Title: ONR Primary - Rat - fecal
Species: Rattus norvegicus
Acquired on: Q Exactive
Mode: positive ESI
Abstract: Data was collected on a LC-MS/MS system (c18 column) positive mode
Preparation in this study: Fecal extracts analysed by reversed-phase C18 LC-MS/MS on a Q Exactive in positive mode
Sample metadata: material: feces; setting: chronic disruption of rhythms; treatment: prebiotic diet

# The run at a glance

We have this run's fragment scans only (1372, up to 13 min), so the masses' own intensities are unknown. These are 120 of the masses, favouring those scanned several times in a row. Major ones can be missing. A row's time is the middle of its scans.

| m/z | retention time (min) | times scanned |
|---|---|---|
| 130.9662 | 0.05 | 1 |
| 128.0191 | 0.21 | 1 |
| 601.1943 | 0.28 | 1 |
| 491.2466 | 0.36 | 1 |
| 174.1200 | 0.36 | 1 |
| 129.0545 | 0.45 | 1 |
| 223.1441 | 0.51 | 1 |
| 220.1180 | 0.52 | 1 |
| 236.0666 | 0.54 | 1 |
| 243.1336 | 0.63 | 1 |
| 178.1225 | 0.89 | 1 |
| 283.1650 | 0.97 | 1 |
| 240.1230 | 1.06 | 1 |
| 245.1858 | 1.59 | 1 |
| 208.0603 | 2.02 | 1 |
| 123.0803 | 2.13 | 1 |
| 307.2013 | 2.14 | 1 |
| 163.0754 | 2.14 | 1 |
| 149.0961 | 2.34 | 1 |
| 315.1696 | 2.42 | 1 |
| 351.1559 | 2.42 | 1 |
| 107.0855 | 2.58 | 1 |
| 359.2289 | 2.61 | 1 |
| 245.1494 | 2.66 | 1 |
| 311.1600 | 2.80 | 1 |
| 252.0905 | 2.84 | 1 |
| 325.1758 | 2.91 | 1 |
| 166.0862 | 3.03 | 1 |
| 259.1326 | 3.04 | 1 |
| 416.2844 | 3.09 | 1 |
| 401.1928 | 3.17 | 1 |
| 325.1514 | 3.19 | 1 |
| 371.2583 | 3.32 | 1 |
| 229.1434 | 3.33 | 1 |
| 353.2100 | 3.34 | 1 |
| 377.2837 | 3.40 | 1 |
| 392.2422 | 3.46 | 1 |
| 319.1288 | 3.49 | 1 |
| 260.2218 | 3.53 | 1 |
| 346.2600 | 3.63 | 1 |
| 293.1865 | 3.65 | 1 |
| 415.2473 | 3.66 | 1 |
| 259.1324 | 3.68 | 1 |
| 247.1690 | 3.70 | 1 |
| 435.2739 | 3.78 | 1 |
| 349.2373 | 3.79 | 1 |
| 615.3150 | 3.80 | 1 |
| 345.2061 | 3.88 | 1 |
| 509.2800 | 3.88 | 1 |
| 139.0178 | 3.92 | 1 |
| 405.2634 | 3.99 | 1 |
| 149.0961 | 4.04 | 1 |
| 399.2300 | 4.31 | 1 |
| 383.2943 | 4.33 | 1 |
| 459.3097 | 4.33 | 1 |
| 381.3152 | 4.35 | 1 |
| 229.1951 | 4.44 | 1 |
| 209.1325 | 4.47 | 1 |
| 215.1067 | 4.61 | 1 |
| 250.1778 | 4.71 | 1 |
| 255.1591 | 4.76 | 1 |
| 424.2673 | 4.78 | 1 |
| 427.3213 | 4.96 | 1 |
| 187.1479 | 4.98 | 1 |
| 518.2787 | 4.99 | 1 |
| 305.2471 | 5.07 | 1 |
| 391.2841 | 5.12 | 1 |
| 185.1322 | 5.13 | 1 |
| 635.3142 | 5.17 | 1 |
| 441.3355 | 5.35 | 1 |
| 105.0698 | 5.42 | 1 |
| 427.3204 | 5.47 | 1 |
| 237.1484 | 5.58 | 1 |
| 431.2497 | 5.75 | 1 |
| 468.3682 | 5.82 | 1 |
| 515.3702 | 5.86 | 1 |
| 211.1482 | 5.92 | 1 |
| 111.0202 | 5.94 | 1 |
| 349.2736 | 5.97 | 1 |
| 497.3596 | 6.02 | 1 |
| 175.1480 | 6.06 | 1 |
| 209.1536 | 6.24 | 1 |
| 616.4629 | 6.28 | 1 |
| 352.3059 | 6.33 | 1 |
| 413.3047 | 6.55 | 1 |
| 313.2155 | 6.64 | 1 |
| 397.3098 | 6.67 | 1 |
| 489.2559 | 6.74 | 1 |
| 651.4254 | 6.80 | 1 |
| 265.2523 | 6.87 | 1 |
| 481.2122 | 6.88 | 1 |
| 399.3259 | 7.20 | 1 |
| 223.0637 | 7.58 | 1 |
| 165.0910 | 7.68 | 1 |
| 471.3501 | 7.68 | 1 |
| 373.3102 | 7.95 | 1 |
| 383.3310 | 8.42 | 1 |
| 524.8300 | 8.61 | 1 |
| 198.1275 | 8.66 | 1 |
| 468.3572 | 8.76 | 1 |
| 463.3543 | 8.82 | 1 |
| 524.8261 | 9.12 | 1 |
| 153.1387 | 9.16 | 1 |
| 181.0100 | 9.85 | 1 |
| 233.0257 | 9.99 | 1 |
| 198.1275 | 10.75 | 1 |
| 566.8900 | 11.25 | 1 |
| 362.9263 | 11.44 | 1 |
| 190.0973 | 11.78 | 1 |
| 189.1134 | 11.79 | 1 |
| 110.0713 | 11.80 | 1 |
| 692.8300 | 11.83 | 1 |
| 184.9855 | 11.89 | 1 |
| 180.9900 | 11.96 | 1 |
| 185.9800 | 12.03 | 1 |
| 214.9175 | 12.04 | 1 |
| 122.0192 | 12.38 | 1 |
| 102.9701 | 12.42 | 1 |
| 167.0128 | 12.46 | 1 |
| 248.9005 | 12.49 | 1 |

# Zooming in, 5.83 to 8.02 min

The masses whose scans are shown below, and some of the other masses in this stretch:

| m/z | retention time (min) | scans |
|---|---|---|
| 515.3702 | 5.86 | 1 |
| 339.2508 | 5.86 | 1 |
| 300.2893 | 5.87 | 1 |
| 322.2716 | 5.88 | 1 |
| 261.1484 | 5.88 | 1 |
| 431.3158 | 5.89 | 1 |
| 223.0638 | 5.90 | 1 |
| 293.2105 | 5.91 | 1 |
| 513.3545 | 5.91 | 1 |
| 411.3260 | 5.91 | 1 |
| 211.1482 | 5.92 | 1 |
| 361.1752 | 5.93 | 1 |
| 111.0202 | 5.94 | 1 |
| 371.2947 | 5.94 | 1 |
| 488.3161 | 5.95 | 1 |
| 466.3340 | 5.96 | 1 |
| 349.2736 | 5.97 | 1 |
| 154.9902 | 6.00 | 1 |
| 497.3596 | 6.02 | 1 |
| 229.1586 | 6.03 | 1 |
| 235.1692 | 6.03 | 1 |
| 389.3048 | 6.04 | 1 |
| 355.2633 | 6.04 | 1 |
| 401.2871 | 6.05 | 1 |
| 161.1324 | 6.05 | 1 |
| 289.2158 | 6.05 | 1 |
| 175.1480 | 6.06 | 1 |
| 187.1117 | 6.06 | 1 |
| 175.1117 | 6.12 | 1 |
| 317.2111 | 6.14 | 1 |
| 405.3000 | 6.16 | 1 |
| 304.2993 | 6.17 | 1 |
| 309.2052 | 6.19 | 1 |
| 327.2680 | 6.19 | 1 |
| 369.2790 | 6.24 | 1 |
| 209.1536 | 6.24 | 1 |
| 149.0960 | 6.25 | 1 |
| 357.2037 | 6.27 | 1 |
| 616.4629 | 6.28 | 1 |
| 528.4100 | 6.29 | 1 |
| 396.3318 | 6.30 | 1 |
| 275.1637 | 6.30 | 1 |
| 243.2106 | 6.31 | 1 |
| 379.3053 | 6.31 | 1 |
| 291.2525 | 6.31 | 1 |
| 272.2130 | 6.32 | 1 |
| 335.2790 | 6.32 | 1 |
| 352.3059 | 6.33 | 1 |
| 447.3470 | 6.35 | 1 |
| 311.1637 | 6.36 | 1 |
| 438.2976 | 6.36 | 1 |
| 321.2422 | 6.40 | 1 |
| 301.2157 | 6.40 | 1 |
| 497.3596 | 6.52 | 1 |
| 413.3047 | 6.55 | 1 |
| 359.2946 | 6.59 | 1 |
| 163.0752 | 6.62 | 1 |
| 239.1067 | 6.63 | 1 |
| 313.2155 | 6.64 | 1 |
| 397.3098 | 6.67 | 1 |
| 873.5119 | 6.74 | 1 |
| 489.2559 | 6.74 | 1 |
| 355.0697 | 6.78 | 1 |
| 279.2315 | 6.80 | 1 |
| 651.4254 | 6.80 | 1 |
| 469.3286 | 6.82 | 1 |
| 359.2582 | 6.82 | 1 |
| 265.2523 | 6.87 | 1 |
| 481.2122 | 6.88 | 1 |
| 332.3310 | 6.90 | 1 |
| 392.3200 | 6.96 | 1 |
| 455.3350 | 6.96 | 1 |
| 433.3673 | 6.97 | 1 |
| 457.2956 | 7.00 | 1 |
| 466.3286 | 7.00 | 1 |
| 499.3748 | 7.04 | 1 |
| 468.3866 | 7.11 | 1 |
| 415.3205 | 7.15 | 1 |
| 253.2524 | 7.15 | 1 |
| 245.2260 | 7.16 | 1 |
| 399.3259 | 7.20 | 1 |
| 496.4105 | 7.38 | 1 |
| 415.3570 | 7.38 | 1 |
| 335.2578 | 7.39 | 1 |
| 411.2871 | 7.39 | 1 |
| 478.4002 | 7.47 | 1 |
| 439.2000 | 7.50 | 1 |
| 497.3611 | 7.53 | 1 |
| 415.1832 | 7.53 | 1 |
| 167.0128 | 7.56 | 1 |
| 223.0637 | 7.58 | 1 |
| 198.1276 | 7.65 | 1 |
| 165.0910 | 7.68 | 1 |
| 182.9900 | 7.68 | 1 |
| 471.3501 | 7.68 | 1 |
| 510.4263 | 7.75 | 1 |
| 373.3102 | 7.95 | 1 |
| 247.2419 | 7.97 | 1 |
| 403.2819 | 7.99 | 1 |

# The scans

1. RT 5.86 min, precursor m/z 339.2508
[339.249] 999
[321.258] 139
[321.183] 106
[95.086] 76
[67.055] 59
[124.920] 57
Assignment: Tentative composition C18H36NaO4+.

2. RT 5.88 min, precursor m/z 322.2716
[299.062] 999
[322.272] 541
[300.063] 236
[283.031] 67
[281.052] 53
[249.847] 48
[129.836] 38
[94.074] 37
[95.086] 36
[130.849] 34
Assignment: Reads as siloxane background ion.

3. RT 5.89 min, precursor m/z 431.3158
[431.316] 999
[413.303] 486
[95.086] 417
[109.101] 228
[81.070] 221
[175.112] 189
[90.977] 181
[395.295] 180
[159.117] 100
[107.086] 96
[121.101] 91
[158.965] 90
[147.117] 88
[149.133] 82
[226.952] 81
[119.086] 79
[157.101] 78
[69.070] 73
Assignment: Composition C27H43O4+; not identified further. Class: Steroids and steroid derivatives.
Peak assignments: 69.070 C5H9+; 81.070 C6H9+; 95.086 C7H11+; 107.086 C8H11+; 109.101 C8H13+; 119.086 C9H11+; 121.101 C9H13+; 147.117 C11H15+; 149.133 C11H17+; 157.101 C12H13+; 159.117 C12H15+; 175.112 C12H15O+; 395.295 C27H39O2+ loss of 2 H2O; 431.316 C27H43O4+ (precursor)

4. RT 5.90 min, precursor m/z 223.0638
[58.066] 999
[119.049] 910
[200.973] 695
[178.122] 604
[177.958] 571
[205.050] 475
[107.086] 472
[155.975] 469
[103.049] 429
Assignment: Reads as inorganic or metal-containing ion. A better scan would help confirm this.

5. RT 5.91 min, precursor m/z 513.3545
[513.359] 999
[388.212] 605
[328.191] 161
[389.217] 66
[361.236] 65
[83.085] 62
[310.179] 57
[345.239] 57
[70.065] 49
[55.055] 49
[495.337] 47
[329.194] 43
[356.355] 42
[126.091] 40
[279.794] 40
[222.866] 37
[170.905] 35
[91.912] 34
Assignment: By mass alone: 126.091 C7H12NO+, 83.085 C6H11+, 70.065 C4H8N+, 55.055 C4H7+.

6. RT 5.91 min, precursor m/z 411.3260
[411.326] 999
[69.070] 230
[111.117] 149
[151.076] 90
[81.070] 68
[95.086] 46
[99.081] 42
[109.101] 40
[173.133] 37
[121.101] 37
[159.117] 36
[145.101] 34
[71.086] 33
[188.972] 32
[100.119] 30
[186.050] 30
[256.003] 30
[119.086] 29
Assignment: Tentative composition C28H43O2+.
Peak assignments: 69.070 C5H9+; 71.086 C5H11+; 81.070 C6H9+; 95.086 C7H11+; 99.081 C6H11O+; 109.101 C8H13+; 111.117 C8H15+; 119.086 C9H11+; 121.101 C9H13+; 145.101 C11H13+; 151.076 C9H11O2+; 159.117 C12H15+; 173.133 C13H17+; 411.326 C28H43O2+ (precursor)

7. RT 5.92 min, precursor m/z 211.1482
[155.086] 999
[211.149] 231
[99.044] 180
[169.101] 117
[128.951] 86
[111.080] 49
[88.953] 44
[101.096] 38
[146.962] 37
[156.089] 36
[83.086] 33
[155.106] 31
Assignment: Composition C16H19+; not identified further. A better scan would help confirm this.
Peak assignments: 155.086 C12H11+ loss of C4H8; 169.101 C13H13+ loss of C3H6; 211.149 C16H19+ (precursor)

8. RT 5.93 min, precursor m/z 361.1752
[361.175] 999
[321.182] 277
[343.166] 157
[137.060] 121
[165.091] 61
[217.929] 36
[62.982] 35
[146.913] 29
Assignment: Losses from the precursor: H2O to 343.166. Tentative formulas, best first: C19H25N2O5+, score 0.90; C15H31NaO6P+, score 0.10. The first would be C19H24N2O5 as [M+H]+. Under C19H25N2O5+: fragments: 343.166 C19H23N2O4+, 165.091 C10H13O2+, 137.060 C8H9O2+.

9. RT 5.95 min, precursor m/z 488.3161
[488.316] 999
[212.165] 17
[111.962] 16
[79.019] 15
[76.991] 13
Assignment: Tentatively CSCCNC(=O)CCC(C)C1CCC2C3CCC4CC(O)CCC4(C)C3CC(O)C12C or a related isomer (C27H47NO3S, [M+Na]+). Class: Steroids and steroid derivatives. Another ion of the same compound would help confirm this.
Peak assignments: 79.019 C5H3O+; 111.962 C4O2S+•; 212.165 C12H22NO2+; 488.316 C27H47NNaO3S+ (precursor)

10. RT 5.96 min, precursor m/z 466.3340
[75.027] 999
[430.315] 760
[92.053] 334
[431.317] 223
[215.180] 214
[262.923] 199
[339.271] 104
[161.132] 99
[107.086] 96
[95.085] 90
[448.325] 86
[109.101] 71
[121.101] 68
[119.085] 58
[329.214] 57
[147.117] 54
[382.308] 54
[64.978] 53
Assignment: Elutes with scan 9, and together they fit one molecule, C27H47NO3S, as [M+Na]+ there and [M+H]+ here. Tentatively CSCCNC(=O)CCC(C)C1CCC2C3CCC4CC(O)CCC4(C)C3CC(O)C12C or a related isomer (C27H47NO3S, [M+H]+). Class: Steroids and steroid derivatives.
Peak assignments: 75.027 C3H7S+; 92.053 C3H10NS+; 95.085 C7H11+; 107.086 C8H11+; 109.101 C8H13+; 119.085 C9H11+; 121.101 C9H13+; 147.117 C11H15+; 161.132 C12H17+; 215.180 C16H23+; 329.214 C18H33O3S+; 339.271 C21H39OS+; 430.315 C27H44NOS+ loss of 2 H2O; 448.325 C27H46NO2S+ loss of H2O
Structure candidates for C27H47NO3S [M+H]+, most likely first: CSCCNC(=O)CCC(C)C1CCC2C3CCC4CC(O)CCC4(C)C3CC(O)C12C: 29%; CSCCNC(=O)CCC(C)C1CCC2C3C(O)CC4CC(O)CCC4(C)C3CCC12C: 19%; other: 52%

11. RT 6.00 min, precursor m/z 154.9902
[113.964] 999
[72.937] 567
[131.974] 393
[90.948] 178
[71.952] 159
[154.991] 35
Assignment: Reads as inorganic or metal-containing ion.

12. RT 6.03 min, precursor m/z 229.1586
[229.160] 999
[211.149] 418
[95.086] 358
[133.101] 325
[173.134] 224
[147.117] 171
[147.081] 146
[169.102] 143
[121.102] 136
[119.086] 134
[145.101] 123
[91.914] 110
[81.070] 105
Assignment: Composition C16H21O+; not identified further.
Peak assignments: 81.070 C6H9+; 95.086 C7H11+; 119.086 C9H11+; 121.102 C9H13+; 133.101 C10H13+ loss of C6H8O; 145.101 C11H13+ loss of C5H8O; 147.081 C10H11O+ loss of C6H10; 147.117 C11H15+ loss of C5H6O; 169.102 C13H13+ loss of C3H8O; 229.160 C16H21O+ (precursor)
Structure candidates for C16H20O [M+H]+, most likely first: C=C1OC2C(CCC(=C)C3CCC(=C)C32)C1=C: 5%; C=C1C2CC2C2(C)Cc3occ(C)c3CC12C: 5%; other: 90%

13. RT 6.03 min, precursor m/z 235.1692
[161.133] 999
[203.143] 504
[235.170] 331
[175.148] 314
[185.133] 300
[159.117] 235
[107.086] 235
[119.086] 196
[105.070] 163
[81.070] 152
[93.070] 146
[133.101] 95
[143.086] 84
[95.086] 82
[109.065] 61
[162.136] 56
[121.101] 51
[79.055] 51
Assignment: Composition C15H23O2+; not identified further.
Peak assignments: 79.055 C6H7+; 81.070 C6H9+; 93.070 C7H9+; 95.086 C7H11+; 105.070 C8H9+; 107.086 C8H11+; 109.065 C7H9O+; 119.086 C9H11+; 121.101 C9H13+; 133.101 C10H13+; 159.117 C12H15+ loss of C3H8O2; 161.133 C12H17+ loss of C3H6O2; 175.148 C13H19+ loss of C2H4O2; 185.133 C14H17+; 203.143 C14H19O+ loss of CH4O; 235.170 C15H23O2+ (precursor)

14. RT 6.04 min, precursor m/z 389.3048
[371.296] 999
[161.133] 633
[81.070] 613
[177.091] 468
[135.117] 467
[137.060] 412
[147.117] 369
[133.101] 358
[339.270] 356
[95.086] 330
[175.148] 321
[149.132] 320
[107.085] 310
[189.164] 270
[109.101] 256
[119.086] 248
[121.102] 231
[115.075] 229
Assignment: Composition C25H41O3+; not identified further. Class: Steroids and steroid derivatives.
Peak assignments: 81.070 C6H9+; 95.086 C7H11+; 107.085 C8H11+; 109.101 C8H13+; 115.075 C6H11O2+; 119.086 C9H11+; 121.102 C9H13+; 133.101 C10H13+; 135.117 C10H15+; 137.060 C8H9O2+; 147.117 C11H15+; 149.132 C11H17+; 161.133 C12H17+; 175.148 C13H19+; 177.091 C11H13O2+; 189.164 C14H21+; 339.270 C24H35O+; 371.296 C25H39O2+ loss of H2O

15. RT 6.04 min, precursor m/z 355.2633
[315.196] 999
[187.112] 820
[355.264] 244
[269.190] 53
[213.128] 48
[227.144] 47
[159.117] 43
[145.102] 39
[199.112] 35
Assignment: Composition C24H35O2+; not identified further. A better scan would help confirm this.

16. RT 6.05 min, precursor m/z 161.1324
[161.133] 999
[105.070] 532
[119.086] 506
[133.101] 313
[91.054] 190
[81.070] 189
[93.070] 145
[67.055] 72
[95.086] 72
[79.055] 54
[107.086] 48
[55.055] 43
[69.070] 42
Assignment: Composition C12H17+; not identified further.
Peak assignments: 55.055 C4H7+; 67.055 C5H7+ loss of C7H10; 69.070 C5H9+ loss of C7H8; 79.055 C6H7+ loss of C6H10; 81.070 C6H9+ loss of C6H8; 91.054 C7H7+ loss of C5H10; 93.070 C7H9+ loss of C5H8; 95.086 C7H11+ loss of C5H6; 105.070 C8H9+ loss of C4H8; 107.086 C8H11+ loss of C4H6; 119.086 C9H11+ loss of C3H6; 133.101 C10H13+ loss of C2H4; 161.133 C12H17+ (precursor)

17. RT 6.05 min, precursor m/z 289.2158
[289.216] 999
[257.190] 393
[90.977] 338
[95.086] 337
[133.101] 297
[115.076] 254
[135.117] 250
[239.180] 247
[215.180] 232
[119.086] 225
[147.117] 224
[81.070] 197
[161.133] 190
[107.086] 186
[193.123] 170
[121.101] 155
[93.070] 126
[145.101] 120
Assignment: Composition C19H29O2+; not identified further.
Peak assignments: 81.070 C6H9+; 93.070 C7H9+; 95.086 C7H11+; 107.086 C8H11+; 115.076 C6H11O2+; 119.086 C9H11+; 121.101 C9H13+; 133.101 C10H13+; 135.117 C10H15+; 145.101 C11H13+; 147.117 C11H15+; 161.133 C12H17+; 193.123 C12H17O2+ loss of C7H12; 215.180 C16H23+ loss of C3H6O2; 239.180 C18H23+; 257.190 C18H25O+ loss of CH4O; 289.216 C19H29O2+ (precursor)

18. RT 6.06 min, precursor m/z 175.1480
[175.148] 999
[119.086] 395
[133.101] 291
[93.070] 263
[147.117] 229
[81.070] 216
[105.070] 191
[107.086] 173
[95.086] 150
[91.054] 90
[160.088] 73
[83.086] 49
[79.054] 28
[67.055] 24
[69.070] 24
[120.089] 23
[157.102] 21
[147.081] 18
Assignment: Composition C13H19+; not identified further.
Peak assignments: 67.055 C5H7+; 69.070 C5H9+; 79.054 C6H7+ loss of C7H12; 81.070 C6H9+ loss of C7H10; 83.086 C6H11+ loss of C7H8; 91.054 C7H7+ loss of C6H12; 93.070 C7H9+ loss of C6H10; 95.086 C7H11+ loss of C6H8; 105.070 C8H9+ loss of C5H10; 107.086 C8H11+ loss of C5H8; 119.086 C9H11+ loss of C4H8; 133.101 C10H13+ loss of C3H6; 147.117 C11H15+ loss of C2H4; 175.148 C13H19+ (precursor)
Structure candidates for C13H20O [M+H-H2O]+, most likely first: 2,5,5-trimethyl-1,3,6,7-tetrahydronaphthalen-2-ol, CC1(O)CC=C2C(=CCCC2(C)C)C1: 12%; CC1=CC2=CC(O)CC(C)(C)C2CC1 (in silico): 3%; other: 85%

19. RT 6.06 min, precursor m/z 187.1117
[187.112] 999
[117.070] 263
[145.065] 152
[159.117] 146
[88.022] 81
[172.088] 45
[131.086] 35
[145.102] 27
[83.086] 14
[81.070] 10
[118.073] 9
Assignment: Composition C13H15O+; not identified further.
Peak assignments: 83.086 C6H11+; 117.070 C9H9+ loss of C4H6O; 131.086 C10H11+ loss of C3H4O; 145.065 C10H9O+ loss of C3H6; 145.102 C11H13+ loss of C2H2O; 159.117 C12H15+ loss of CO; 172.088 C12H12O+•; 187.112 C13H15O+ (precursor)

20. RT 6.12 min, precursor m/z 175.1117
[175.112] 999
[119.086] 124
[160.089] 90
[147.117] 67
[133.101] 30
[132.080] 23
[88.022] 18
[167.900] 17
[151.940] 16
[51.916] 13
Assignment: Composition C12H15O+; not identified further.
Peak assignments: 119.086 C9H11+ loss of C3H4O; 133.101 C10H13+ loss of C2H2O; 147.117 C11H15+ loss of CO; 160.089 C11H12O+•; 175.112 C12H15O+ (precursor)

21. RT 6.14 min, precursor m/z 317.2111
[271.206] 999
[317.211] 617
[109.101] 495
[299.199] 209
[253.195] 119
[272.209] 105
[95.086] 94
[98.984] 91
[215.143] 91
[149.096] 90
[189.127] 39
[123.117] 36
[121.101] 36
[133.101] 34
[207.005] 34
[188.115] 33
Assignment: Composition C20H29O3+; not identified further.
Peak assignments: 95.086 C7H11+; 109.101 C8H13+; 149.096 C10H13O+; 215.143 C15H19O+; 253.195 C19H25+ loss of CH2O2 + H2O; 271.206 C19H27O+ loss of CH2O2; 317.211 C20H29O3+ (precursor)

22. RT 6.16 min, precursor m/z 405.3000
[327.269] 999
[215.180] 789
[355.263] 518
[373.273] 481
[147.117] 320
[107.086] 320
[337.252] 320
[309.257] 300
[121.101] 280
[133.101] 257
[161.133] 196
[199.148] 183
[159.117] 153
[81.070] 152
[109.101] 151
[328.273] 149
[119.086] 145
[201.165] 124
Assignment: [M+H]+ of C25H40O4. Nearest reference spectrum methyl (3alpha)-3-hydroxy-12-oxocholan-24-oate, COC(=O)CCC(C)C1CCC2C3CCC4CC(O)CCC4(C)C3CC(=O)C12C; the fit is partial, so an isomer is as likely. Class: Steroids and steroid derivatives.
Peak assignments: 81.070 C6H9+; 107.086 C8H11+; 109.101 C8H13+; 119.086 C9H11+; 121.101 C9H13+; 133.101 C10H13+; 147.117 C11H15+; 159.117 C12H15+; 161.133 C12H17+; 199.148 C15H19+; 201.165 C15H21+; 215.180 C16H23+; 309.257 C23H33+; 327.269 C23H35O+ loss of C2H6O3; 337.252 C24H33O+; 355.263 C24H35O2+; 373.273 C24H37O3+ loss of CH4O

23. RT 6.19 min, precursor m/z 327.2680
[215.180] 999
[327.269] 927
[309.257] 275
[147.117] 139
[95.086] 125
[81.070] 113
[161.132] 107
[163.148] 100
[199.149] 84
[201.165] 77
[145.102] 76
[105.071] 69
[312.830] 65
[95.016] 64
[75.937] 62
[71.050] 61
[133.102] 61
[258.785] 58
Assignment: Composition C23H35O+; not identified further. Class: Steroids and steroid derivatives.
Peak assignments: 71.050 C4H7O+; 81.070 C6H9+; 95.086 C7H11+; 105.071 C8H9+; 133.102 C10H13+; 145.102 C11H13+; 147.117 C11H15+; 161.132 C12H17+; 163.148 C12H19+; 199.149 C15H19+; 201.165 C15H21+; 215.180 C16H23+; 309.257 C23H33+ loss of H2O; 327.269 C23H35O+ (precursor)

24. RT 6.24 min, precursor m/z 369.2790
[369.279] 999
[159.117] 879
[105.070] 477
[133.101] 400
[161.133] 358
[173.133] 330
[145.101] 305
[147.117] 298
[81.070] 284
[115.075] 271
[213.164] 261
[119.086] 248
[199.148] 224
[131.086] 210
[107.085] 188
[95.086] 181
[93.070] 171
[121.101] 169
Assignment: Elutes with scan 22, and together they fit one molecule, C25H40O4, as [M+H]+ there and [M+H-2H2O]+ here. The ion is then C25H37O2+.
Peak assignments: 81.070 C6H9+; 93.070 C7H9+; 95.086 C7H11+; 105.070 C8H9+; 107.085 C8H11+; 115.075 C6H11O2+; 119.086 C9H11+; 121.101 C9H13+; 131.086 C10H11+; 133.101 C10H13+; 145.101 C11H13+; 147.117 C11H15+; 159.117 C12H15+; 161.133 C12H17+; 173.133 C13H17+; 199.148 C15H19+; 213.164 C16H21+; 369.279 C25H37O2+ (precursor)

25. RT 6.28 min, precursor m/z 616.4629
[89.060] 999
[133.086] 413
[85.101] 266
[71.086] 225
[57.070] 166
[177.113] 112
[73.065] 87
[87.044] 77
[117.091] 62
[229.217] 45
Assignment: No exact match. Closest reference: Polidocanol, CCCCCCCCCCCCOCCOCCOCCOCCOCCOCCOCCOCCOCCO ([M+NH4]+ 600.4681), shifted by +15.9949 (+O). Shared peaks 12, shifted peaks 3. Likely C30H62O11, observed as [M+NH4]+. Probably an extra oxygen (hydroxylated or oxidized form); the site is not known. The formula is firmer than the structure.
Peak assignments: 57.070 C4H9+; 71.086 C5H11+; 73.065 C4H9O+; 85.101 C6H13+; 87.044 C4H7O2+; 89.060 C4H9O2+; 117.091 C6H13O2+; 133.086 C6H13O3+; 177.113 C8H17O4+; 229.217 C14H29O2+

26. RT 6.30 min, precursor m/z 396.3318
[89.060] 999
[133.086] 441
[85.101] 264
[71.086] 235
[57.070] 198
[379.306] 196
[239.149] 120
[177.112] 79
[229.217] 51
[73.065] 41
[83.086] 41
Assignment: Tentatively 2-[2-[2-[2-(2-decoxyethoxy)ethoxy]ethoxy]ethoxy]ethanol, CCCCCCCCCCOCCOCCOCCOCCOCCO or a related isomer (C20H42O6, [M+NH4]+). Class: Organooxygen compounds.
Peak assignments: 57.070 C4H9+; 71.086 C5H11+; 73.065 C4H9O+; 83.086 C6H11+; 85.101 C6H13+; 89.060 C4H9O2+; 133.086 C6H13O3+; 177.112 C8H17O4+; 239.149 C10H23O6+; 379.306 C20H43O6+ loss of NH3

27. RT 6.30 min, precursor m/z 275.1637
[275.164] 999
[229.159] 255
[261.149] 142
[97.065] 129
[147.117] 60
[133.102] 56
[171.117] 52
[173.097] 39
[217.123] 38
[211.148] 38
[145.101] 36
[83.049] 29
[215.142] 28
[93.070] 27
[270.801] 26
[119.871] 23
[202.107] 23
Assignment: Composition C17H23O3+; not identified further.
Peak assignments: 83.049 C5H7O+; 93.070 C7H9+; 97.065 C6H9O+; 133.102 C10H13+; 145.101 C11H13+; 147.117 C11H15+; 171.117 C13H15+; 173.097 C12H13O+; 211.148 C16H19+ loss of CH2O2 + H2O; 215.142 C15H19O+ loss of C2H4O2; 217.123 C14H17O2+ loss of C3H6O; 229.159 C16H21O+ loss of CH2O2; 261.149 C16H21O3+ loss of CH2; 275.164 C17H23O3+ (precursor)

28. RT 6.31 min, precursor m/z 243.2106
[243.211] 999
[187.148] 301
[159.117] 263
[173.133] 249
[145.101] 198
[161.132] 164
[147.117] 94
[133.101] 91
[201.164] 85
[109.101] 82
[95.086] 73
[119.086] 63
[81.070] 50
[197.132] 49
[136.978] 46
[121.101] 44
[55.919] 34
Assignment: Composition C18H27+; not identified further.
Peak assignments: 81.070 C6H9+; 95.086 C7H11+; 109.101 C8H13+; 119.086 C9H11+; 121.101 C9H13+; 133.101 C10H13+; 145.101 C11H13+ loss of C7H14; 147.117 C11H15+ loss of C7H12; 159.117 C12H15+ loss of C6H12; 161.132 C12H17+ loss of C6H10; 173.133 C13H17+ loss of C5H10; 187.148 C14H19+ loss of C4H8; 201.164 C15H21+ loss of C3H6; 243.211 C18H27+ (precursor)
Structure candidates for C18H28O [M+H-H2O]+, most likely first: CCC=CCC=CCC=CC=CC(O)CC=CCC (in silico): 4%; CCC=CCC=CC=CC(O)CC=CCC=CCC (in silico): 3%; CCC=CCC=CCC=CCC=CC=CC(O)CC (in silico): 3%; other: 90%

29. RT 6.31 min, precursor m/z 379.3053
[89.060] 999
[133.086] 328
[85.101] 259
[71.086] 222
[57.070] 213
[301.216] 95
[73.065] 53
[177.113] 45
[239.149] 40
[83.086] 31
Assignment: Appears at about the same time as scan 26, and together they fit one molecule, C20H42O6, as [M+NH4]+ there and [M+H]+ here. That would make the ion C20H43O6+.
Peak assignments: 57.070 C4H9+; 71.086 C5H11+; 73.065 C4H9O+; 85.101 C6H13+; 89.060 C4H9O2+; 133.086 C6H13O3+; 177.113 C8H17O4+

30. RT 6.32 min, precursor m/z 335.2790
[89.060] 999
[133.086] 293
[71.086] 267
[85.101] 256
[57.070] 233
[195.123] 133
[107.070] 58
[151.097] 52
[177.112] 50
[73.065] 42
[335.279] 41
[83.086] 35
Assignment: Composition C18H39O5+; not identified further. Class: Organooxygen compounds.
Peak assignments: 57.070 C4H9+; 71.086 C5H11+; 73.065 C4H9O+; 85.101 C6H13+; 107.070 C4H11O3+; 151.097 C6H15O4+; 195.123 C8H19O5+; 335.279 C18H39O5+ (precursor)

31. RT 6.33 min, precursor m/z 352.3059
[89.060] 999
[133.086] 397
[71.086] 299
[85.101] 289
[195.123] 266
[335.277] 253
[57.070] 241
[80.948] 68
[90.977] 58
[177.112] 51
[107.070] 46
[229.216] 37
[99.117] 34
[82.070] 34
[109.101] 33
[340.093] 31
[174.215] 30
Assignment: Tentatively 2-[2-[2-(2-decoxyethoxy)ethoxy]ethoxy]ethanol, CCCCCCCCCCOCCOCCOCCOCCO or a related isomer (C18H38O5, [M+NH4]+). Class: Organooxygen compounds.
Peak assignments: 57.070 C4H9+; 71.086 C5H11+; 85.101 C6H13+; 107.070 C4H11O3+; 195.123 C8H19O5+

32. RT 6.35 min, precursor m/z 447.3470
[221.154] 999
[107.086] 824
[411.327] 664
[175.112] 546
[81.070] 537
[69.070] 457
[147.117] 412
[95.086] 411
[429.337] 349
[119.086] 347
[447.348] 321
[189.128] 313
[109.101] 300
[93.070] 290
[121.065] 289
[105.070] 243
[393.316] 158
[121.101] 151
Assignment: Composition C28H47O4+; not identified further.
Peak assignments: 69.070 C5H9+; 81.070 C6H9+; 93.070 C7H9+; 95.086 C7H11+; 105.070 C8H9+; 107.086 C8H11+; 109.101 C8H13+; 119.086 C9H11+; 121.065 C8H9O+; 121.101 C9H13+; 147.117 C11H15+; 175.112 C12H15O+; 189.128 C13H17O+; 221.154 C14H21O2+; 393.316 C28H41O+ loss of 3 H2O; 411.327 C28H43O2+ loss of 2 H2O; 429.337 C28H45O3+ loss of H2O; 447.348 C28H47O4+ (precursor)

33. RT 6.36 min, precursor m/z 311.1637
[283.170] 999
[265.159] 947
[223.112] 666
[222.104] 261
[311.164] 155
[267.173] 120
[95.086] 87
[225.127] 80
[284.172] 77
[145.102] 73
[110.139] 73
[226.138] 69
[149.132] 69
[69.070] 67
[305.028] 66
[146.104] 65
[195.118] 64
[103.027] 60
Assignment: Composition C20H23O3+; not identified further.
Peak assignments: 69.070 C5H9+; 95.086 C7H11+; 145.102 C11H13+; 149.132 C11H17+; 222.104 C16H14O+•; 223.112 C16H15O+ loss of C4H8O2; 225.127 C16H17O+ loss of C4H6O2; 265.159 C19H21O+ loss of CH2O2; 283.170 C19H23O2+ loss of CO; 311.164 C20H23O3+ (precursor)

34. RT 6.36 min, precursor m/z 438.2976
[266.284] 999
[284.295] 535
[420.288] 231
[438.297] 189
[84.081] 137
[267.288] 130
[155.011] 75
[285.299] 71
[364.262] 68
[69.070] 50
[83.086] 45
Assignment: Tentative: LPE O-16:1 (C21H44NO6P, [M+H]+). Belongs to ether lysophosphatidylethanolamine.
Peak assignments: 83.086 C6H11+; 84.081 C5H10N+; 155.011 C3H8O5P+; 266.284 C18H36N+; 284.295 C18H38NO+; 364.262 C18H39NO4P+ loss of C3H6O2; 420.288 C21H43NO5P+ loss of H2O; 438.297 C21H45NO6P+ (precursor)

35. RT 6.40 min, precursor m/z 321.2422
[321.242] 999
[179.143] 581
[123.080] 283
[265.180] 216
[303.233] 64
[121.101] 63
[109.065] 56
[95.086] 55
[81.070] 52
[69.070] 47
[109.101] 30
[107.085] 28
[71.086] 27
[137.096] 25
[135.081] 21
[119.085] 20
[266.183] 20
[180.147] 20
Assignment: Composition C20H33O3+; not identified further.
Peak assignments: 69.070 C5H9+; 71.086 C5H11+; 81.070 C6H9+; 95.086 C7H11+; 107.085 C8H11+; 109.065 C7H9O+; 109.101 C8H13+; 121.101 C9H13+; 123.080 C8H11O+; 137.096 C9H13O+; 179.143 C12H19O+; 265.180 C16H25O3+ loss of C4H8; 303.233 C20H31O2+ loss of H2O; 321.242 C20H33O3+ (precursor)

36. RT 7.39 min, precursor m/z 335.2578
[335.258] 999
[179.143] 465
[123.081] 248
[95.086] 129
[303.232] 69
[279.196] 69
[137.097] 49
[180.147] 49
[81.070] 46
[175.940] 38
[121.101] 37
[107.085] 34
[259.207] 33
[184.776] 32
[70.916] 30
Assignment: Composition C21H35O3+; not identified further.
Peak assignments: 81.070 C6H9+; 95.086 C7H11+; 107.085 C8H11+; 121.101 C9H13+; 123.081 C8H11O+; 137.097 C9H13O+; 179.143 C12H19O+; 259.207 C18H27O+ loss of C3H8O2; 279.196 C17H27O3+ loss of C4H8; 303.232 C20H31O2+ loss of CH4O; 335.258 C21H35O3+ (precursor)

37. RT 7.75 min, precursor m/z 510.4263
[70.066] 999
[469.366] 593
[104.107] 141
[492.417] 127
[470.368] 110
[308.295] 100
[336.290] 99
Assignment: C29H56N3O4+; most likely C29H55N3O4 as [M+H]+. No structure assigned.
Peak assignments: 70.066 C4H8N+; 104.107 C5H14NO+; 308.295 C20H38NO+; 336.290 C21H38NO2+; 492.417 C29H54N3O3+ loss of H2O

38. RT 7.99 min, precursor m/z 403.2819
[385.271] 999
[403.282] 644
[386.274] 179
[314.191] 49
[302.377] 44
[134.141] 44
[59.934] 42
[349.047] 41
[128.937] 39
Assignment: Losses from the precursor: H2O to 385.271. Tentative formulas, best first: C23H40NaO4+, score 0.20.

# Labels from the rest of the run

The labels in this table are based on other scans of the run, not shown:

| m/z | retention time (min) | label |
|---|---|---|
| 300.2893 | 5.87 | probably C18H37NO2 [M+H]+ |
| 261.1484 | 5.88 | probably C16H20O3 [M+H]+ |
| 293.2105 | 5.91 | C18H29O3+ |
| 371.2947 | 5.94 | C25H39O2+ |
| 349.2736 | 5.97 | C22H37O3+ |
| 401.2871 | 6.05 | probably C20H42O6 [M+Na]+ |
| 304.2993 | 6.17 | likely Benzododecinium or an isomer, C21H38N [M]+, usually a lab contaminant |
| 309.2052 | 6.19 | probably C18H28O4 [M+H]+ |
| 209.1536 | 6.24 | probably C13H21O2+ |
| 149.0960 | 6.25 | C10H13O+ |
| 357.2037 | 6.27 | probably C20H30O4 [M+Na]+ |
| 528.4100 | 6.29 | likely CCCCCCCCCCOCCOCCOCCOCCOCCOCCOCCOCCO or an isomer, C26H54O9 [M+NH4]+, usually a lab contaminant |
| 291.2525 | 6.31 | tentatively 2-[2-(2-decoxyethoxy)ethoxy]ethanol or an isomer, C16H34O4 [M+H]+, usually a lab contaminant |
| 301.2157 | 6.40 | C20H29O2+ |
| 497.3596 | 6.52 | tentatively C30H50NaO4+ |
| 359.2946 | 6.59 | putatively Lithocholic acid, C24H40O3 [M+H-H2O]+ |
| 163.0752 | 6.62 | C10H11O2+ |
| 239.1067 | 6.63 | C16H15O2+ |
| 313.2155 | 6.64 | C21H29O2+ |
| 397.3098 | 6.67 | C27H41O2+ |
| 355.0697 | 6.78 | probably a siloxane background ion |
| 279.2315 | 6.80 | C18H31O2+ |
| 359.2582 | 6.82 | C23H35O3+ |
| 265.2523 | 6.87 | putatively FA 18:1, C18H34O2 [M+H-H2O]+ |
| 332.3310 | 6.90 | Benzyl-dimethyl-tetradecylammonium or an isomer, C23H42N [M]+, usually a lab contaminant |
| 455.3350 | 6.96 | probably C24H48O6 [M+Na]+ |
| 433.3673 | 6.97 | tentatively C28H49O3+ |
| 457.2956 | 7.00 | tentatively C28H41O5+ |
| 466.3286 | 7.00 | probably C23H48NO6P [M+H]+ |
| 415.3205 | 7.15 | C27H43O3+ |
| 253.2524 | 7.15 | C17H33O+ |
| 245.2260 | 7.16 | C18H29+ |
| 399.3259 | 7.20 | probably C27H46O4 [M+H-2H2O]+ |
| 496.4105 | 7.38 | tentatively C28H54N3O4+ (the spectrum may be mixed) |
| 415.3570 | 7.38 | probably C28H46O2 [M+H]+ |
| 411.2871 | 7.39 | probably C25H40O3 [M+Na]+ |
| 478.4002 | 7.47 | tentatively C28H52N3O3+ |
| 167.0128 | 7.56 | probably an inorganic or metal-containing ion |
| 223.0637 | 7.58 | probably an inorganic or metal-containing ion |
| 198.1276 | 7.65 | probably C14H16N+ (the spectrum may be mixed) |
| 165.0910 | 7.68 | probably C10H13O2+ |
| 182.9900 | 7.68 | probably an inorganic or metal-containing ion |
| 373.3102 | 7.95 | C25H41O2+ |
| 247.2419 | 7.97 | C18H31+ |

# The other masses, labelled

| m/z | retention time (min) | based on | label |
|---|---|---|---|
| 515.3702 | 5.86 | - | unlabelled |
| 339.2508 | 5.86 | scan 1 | tentatively C18H36NaO4+ |
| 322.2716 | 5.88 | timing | probably [M+Na]+ of the molecule that gives 300.2893 (C18H37NO2) |
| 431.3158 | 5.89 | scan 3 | C27H43O4+ |
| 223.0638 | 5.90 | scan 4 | probably an inorganic or metal-containing ion |
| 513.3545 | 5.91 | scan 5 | unlabelled |
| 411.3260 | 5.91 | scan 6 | tentatively C28H43O2+ |
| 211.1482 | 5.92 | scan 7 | probably C16H19+ |
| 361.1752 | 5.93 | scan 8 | unlabelled |
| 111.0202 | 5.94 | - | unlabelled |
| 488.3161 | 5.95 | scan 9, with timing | probably [M+Na]+ of the molecule that gives 466.3340 (C27H47NO3S) |
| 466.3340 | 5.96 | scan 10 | tentatively CSCCNC(=O)CCC(C)C1CCC2C3CCC4CC(O)CCC4(C)C3CC(O)C12C or an isomer, C27H47NO3S [M+H]+ |
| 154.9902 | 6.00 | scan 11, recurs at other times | probably an inorganic or metal-containing ion (perhaps background, or a peak's tail) |
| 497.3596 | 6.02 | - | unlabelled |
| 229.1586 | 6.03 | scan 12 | C16H21O+ |
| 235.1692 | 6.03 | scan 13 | C15H23O2+ |
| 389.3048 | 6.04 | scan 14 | C25H41O3+ |
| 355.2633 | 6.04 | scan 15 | probably C24H35O2+ |
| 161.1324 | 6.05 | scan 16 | C12H17+ |
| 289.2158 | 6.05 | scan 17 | C19H29O2+ |
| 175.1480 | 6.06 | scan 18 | C13H19+ |
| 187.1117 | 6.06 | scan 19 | C13H15O+ |
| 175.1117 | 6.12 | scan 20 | C12H15O+ |
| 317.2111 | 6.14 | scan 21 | C20H29O3+ |
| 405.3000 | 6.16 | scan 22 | tentatively methyl (3alpha)-3-hydroxy-12-oxocholan-24-oate or an isomer, C25H40O4 [M+H]+ |
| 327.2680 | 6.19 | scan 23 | C23H35O+ |
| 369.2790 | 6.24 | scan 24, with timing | probably [M+H-2H2O]+ of the molecule that gives 405.3000 (C25H40O4) |
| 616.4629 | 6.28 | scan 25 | probably C30H62O11 [M+NH4]+, in a PEG-type series, so probably a contaminant |
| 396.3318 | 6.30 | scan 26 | tentatively 2-[2-[2-[2-(2-decoxyethoxy)ethoxy]ethoxy]ethoxy]ethanol or an isomer, C20H42O6 [M+NH4]+, usually a lab contaminant |
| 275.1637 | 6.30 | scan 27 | C17H23O3+ |
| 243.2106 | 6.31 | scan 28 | C18H27+ |
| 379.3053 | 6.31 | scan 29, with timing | probably [M+H]+ of the molecule that gives 396.3318 (C20H42O6), usually a lab contaminant |
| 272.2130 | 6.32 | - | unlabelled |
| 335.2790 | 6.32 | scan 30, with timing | probably [M+H]+ of the molecule that gives 352.3059 (C18H38O5), usually a lab contaminant |
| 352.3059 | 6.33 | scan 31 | tentatively 2-[2-[2-(2-decoxyethoxy)ethoxy]ethoxy]ethanol or an isomer, C18H38O5 [M+NH4]+, usually a lab contaminant |
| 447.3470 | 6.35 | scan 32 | C28H47O4+ |
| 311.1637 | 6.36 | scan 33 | C20H23O3+ |
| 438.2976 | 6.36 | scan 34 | tentatively LPE O-16:1 or an isomer, C21H44NO6P [M+H]+ |
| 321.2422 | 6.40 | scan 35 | C20H33O3+ |
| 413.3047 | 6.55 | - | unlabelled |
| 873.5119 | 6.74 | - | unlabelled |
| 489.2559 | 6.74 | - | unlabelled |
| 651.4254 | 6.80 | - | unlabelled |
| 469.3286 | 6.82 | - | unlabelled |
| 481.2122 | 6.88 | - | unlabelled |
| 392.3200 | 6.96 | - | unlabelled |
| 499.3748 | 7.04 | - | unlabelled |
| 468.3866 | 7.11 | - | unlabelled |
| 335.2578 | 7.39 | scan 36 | C21H35O3+ |
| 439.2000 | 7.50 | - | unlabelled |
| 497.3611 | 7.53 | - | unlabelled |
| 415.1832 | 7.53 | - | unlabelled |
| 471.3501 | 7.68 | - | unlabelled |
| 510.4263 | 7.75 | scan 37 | probably C29H55N3O4 [M+H]+ |
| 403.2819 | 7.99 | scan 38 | unlabelled |

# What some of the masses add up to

- At 5.87 min, 2 masses probably come from one molecule, C18H37NO2: 300.2893 [M+H]+ and 322.2716 [M+Na]+.
- At 5.96 min, 2 masses probably come from one molecule, tentatively CSCCNC(=O)CCC(C)C1CCC2C3CCC4CC(O)CCC4(C)C3CC(O)C12C or an isomer (C27H47NO3S): 466.3340 [M+H]+ and 488.3161 [M+Na]+.
- At 6.16 min, 2 masses probably come from one molecule, tentatively methyl (3alpha)-3-hydroxy-12-oxocholan-24-oate or an isomer (C25H40O4): 405.3000 [M+H]+ and 369.2790 [M+H-2H2O]+.
- At 6.30 min, 2 masses probably come from one molecule, tentatively 2-[2-[2-[2-(2-decoxyethoxy)ethoxy]ethoxy]ethoxy]ethanol or an isomer (C20H42O6), usually a lab contaminant: 396.3318 [M+NH4]+ and 379.3053 [M+H]+.
- At 6.33 min, 2 masses probably come from one molecule, tentatively 2-[2-[2-(2-decoxyethoxy)ethoxy]ethoxy]ethanol or an isomer (C18H38O5), usually a lab contaminant: 352.3059 [M+NH4]+ and 335.2790 [M+H]+.